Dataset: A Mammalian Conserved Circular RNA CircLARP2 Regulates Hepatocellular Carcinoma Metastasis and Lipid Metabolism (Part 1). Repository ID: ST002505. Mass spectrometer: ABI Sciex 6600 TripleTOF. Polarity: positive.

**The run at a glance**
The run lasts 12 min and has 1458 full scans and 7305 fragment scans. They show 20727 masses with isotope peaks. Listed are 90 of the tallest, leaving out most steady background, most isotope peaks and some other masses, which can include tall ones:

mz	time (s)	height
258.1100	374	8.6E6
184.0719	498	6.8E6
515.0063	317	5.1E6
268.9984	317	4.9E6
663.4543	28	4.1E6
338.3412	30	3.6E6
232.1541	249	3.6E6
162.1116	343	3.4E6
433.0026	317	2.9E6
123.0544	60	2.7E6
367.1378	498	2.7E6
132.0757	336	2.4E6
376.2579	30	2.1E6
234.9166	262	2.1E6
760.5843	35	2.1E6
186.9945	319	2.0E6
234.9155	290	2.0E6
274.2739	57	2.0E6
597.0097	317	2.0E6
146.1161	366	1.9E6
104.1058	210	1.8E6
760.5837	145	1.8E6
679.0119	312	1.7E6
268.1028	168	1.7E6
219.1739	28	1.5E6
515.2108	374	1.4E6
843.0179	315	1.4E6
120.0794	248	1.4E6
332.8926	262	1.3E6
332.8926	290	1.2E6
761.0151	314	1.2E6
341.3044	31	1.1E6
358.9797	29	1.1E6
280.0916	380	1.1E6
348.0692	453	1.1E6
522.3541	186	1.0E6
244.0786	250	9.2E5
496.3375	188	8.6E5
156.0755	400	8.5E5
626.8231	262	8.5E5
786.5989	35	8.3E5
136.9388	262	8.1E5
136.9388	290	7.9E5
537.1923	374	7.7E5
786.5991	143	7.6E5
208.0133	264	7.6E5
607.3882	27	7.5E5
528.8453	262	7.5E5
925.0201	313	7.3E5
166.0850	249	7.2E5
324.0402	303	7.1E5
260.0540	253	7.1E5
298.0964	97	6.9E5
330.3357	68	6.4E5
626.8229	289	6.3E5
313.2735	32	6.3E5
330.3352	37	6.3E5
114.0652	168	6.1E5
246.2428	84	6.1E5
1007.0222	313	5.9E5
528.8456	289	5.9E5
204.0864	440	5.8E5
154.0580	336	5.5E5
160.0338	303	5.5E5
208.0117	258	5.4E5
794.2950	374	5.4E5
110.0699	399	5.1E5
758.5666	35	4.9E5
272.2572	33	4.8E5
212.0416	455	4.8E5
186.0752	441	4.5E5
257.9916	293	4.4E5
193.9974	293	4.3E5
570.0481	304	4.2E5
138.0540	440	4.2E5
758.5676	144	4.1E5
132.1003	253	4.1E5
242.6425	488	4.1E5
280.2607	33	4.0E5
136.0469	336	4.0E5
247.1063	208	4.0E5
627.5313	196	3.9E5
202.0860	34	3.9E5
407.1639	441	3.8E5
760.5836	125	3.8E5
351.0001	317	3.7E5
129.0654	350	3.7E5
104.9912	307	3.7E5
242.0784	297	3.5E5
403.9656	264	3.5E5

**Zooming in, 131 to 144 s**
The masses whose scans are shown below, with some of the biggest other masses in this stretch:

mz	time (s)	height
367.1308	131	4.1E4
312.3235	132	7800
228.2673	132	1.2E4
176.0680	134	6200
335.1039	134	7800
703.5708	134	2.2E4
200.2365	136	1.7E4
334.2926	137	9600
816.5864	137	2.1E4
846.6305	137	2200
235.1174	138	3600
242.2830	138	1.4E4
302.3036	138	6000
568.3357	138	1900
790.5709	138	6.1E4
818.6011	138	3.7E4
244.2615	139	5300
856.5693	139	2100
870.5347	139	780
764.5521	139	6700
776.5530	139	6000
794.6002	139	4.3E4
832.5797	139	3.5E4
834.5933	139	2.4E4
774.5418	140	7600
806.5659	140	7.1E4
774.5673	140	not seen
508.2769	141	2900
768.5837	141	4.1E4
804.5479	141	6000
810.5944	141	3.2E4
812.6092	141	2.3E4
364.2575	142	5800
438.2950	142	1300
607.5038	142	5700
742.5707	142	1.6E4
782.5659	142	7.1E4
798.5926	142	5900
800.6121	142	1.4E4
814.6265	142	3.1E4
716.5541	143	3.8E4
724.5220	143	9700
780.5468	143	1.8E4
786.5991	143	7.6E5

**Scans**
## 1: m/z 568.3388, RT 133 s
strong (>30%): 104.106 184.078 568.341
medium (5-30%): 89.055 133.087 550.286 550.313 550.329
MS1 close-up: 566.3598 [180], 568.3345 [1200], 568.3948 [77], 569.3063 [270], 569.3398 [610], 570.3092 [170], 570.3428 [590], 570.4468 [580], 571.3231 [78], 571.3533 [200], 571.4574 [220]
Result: Ion formula C30H51NO7P+; adduct and structure open. This scan alone may not settle the call.

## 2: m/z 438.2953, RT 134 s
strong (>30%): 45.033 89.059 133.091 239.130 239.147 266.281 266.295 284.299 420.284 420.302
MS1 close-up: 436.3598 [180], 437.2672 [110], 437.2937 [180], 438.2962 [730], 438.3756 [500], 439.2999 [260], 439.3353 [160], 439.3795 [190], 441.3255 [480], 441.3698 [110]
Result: Tentative composition C21H45NO6P+. The spectrum may be mixed.

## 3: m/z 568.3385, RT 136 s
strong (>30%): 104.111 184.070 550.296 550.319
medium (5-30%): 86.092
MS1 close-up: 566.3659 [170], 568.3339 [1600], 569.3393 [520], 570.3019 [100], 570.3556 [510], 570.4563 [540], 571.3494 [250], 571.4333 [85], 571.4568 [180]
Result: Ion formula C30H51NO7P+; adduct and structure open. This scan alone may not settle the call.

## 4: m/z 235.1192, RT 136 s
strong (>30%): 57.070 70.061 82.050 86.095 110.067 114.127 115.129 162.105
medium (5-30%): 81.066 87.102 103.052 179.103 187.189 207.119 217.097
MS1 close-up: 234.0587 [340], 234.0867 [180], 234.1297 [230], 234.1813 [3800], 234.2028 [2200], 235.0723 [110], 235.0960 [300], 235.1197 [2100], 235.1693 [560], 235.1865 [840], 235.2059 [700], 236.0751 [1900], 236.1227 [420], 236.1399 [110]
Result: Tentative composition C11H15N4O2+. This scan alone may not settle the call. Some main peaks are unassigned, so the spectrum may be mixed. The spectrum may be mixed.

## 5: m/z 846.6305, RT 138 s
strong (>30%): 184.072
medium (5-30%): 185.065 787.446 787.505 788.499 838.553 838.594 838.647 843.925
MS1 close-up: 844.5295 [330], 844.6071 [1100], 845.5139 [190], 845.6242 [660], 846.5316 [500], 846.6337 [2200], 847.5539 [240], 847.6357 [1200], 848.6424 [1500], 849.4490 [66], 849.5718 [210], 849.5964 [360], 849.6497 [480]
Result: [M+H]+ of PC O-42:7, C50H88NO7P (rule-based lipid annotation).
Peak assignments:
184.072: C5H15NO4P+

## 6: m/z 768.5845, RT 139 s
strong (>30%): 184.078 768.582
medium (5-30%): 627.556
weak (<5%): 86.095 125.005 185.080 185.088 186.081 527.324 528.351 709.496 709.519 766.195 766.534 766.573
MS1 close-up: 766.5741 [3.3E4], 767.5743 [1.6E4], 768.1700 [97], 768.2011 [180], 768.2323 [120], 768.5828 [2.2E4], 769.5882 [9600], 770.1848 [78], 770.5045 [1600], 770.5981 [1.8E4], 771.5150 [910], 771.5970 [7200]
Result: Tentative composition C44H81NO7P+. What was isolated is the M+2 isotope of that ion.

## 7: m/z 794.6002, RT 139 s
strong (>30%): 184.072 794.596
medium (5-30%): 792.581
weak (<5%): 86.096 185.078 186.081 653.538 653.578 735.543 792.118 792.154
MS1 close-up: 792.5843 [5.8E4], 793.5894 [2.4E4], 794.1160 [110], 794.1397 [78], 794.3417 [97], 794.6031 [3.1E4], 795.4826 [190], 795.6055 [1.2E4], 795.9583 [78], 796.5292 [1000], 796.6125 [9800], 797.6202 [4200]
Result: Likely the lipid PC O-38:6 (C46H82NO7P, [M+H]+). What was isolated is the M+2 isotope of that ion.

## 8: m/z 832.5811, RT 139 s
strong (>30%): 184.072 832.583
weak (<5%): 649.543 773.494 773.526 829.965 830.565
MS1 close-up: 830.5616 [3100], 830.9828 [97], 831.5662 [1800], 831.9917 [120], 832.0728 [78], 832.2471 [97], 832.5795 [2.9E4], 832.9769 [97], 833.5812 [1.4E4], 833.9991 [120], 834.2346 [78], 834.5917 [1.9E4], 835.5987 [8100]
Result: [M+H]+ of PC 40:7, C48H82NO8P (rule-based lipid annotation).
Peak assignments:
184.072: C5H15NO4P+
832.583: C48H83NO8P+ (precursor)

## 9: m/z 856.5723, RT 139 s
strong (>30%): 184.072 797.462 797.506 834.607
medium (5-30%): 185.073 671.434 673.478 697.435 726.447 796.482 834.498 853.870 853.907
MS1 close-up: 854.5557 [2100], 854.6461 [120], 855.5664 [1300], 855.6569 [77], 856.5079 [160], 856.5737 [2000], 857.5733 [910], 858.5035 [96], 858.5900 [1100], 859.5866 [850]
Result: Tentative composition C48H84NNaO8P+. Another ion of the same compound would help confirm this.

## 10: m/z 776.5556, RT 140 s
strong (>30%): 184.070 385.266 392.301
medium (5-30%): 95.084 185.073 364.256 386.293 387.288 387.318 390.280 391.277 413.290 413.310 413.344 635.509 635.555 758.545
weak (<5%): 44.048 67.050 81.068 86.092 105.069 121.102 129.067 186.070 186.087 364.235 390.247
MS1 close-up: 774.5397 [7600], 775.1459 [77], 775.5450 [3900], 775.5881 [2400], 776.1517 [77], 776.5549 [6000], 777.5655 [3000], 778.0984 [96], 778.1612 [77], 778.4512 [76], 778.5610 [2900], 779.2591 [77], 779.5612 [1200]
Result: Tentative composition C45H79NO7P+. Likely class: Glycerophospholipids.
Peak assignments:
95.084: C7H11+
387.288: C25H39O3+
390.280: C27H36NO+
413.344: C28H45O2+
758.545: C45H77NO6P+ (loss of H2O)

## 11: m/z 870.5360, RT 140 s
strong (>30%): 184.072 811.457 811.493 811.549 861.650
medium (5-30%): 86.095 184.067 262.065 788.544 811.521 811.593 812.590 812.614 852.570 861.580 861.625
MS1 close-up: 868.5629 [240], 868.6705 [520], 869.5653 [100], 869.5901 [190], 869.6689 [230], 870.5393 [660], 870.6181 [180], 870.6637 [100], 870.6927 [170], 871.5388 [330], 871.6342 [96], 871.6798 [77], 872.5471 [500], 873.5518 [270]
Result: Appears at about the same time as scan 8, and the two masses fit one molecule, C48H82NO8P, as [M+H]+ there and [M+K]+ here. So this ion is probably C48H82KNO8P+.

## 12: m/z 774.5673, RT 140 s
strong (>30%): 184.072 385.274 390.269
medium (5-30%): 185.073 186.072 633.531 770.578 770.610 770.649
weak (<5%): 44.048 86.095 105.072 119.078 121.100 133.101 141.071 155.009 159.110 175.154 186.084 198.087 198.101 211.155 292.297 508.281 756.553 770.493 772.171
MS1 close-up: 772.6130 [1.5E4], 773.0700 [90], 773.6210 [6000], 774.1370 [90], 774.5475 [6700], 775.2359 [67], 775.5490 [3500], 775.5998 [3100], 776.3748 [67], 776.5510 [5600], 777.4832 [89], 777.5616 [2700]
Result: A weak lead: PS O-36:2, C42H80NO9P, [M+H]+.
Peak assignments:
184.072: C5H15NO4P+
385.274: C25H37O3+

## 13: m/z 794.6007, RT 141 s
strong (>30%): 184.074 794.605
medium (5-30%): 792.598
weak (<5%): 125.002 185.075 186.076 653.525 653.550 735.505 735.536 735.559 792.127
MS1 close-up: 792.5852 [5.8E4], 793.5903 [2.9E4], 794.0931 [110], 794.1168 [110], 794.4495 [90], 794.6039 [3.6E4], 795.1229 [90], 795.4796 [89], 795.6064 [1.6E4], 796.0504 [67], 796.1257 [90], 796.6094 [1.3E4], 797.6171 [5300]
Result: Lipid: PC O-38:5 (C46H84NO7P, [M+H]+).

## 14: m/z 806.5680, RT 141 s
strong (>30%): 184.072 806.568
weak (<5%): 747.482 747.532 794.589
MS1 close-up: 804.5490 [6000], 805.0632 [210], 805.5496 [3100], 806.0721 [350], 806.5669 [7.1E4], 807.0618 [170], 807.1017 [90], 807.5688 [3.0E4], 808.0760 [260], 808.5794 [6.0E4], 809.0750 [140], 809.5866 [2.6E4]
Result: C46H81NO8P+; most likely C46H80NO8P as [M+H]+. No structure assigned. Likely class: Glycerophospholipids.
Peak assignments:
184.072: C5H15NO4P+
806.568: C46H81NO8P+ (precursor)

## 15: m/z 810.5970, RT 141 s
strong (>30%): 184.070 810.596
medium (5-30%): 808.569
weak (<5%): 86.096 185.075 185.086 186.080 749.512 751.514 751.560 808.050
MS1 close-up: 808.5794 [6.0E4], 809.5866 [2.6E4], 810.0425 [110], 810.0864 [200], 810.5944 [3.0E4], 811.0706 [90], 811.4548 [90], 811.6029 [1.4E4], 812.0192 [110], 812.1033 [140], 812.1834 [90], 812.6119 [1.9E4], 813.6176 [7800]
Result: Tentative composition C46H85NO8P+.

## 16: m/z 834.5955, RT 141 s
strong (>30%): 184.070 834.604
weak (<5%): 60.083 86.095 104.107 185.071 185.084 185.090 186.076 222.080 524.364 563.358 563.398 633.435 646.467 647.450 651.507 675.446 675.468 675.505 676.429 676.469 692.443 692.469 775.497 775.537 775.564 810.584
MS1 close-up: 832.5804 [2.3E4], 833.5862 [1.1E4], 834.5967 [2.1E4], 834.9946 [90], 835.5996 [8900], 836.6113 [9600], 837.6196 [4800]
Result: Ion formula C48H85NO8P+; adduct and structure open.

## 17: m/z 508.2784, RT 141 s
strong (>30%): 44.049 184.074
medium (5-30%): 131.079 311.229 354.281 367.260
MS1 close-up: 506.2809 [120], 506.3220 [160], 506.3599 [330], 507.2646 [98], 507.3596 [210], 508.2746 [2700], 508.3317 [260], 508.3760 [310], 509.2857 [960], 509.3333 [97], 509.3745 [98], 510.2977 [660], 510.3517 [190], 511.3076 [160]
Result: Losses from the precursor: C2H8NO4P to 367.260. Small ions: 44.049 C2H6N+.

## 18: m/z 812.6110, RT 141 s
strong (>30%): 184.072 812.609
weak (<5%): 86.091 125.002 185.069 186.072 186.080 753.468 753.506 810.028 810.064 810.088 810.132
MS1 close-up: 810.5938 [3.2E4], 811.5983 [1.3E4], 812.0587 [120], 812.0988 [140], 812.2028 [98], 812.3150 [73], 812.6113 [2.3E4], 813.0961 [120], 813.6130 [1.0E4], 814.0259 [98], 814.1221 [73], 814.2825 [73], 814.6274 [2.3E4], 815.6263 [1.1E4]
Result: phosphatidylcholine; PC 38:3; C46H86NO8P; [M+H]+. Only the total of carbons and double bonds is known.
Peak assignments:
184.072: C5H15NO4P+
812.609: C46H87NO8P+ (precursor)

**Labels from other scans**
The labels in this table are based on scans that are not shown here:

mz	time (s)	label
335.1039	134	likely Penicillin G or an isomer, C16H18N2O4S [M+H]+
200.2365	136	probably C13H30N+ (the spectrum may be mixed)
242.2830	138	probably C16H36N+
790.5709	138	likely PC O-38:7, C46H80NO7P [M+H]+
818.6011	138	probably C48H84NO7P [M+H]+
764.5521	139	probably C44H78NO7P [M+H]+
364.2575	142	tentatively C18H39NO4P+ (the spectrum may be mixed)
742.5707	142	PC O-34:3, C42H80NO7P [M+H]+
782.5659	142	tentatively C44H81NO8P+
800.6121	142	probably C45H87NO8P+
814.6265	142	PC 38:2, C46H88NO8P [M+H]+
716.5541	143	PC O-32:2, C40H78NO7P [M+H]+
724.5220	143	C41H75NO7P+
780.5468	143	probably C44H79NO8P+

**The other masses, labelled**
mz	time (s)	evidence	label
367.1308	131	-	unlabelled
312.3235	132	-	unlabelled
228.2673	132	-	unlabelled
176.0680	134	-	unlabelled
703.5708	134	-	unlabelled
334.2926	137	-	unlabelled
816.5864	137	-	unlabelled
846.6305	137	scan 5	PC O-42:7, C50H88NO7P [M+H]+
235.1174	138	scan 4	tentatively C11H15N4O2+ (the spectrum may be mixed)
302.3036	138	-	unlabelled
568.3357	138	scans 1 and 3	probably C30H51NO7P+
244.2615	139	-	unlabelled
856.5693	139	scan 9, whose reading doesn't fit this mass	unlabelled
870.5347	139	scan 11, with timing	probably [M+K]+ of the molecule that gives 832.5797 (PC 40:7)
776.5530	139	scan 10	tentatively C45H79NO7P+
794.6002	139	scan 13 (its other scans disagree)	PC O-38:5, C46H84NO7P [M+H]+
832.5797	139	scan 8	PC 40:7, C48H82NO8P [M+H]+
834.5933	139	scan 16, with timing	probably C48H85NO8P+, though it may just be [M+Na]+ of the molecule that gives 812.6092 (PC 38:3)
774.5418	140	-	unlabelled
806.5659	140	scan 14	probably C46H80NO8P [M+H]+
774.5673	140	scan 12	tentatively PS O-36:2, C42H80NO9P [M+H]+ (not in the survey scan, so doubtful)
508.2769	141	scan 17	unlabelled
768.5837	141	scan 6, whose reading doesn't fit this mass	unlabelled
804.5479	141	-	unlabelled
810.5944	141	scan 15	tentatively C46H85NO8P+
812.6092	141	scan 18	PC 38:3, C46H86NO8P [M+H]+
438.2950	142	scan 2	tentatively C21H45NO6P+ (the spectrum may be mixed)
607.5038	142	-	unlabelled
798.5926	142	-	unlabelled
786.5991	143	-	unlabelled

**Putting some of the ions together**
- At 139 s, 2 masses probably come from one molecule, PC 40:7 (C48H82NO8P): 832.5797 [M+H]+ and 870.5347 [M+K]+.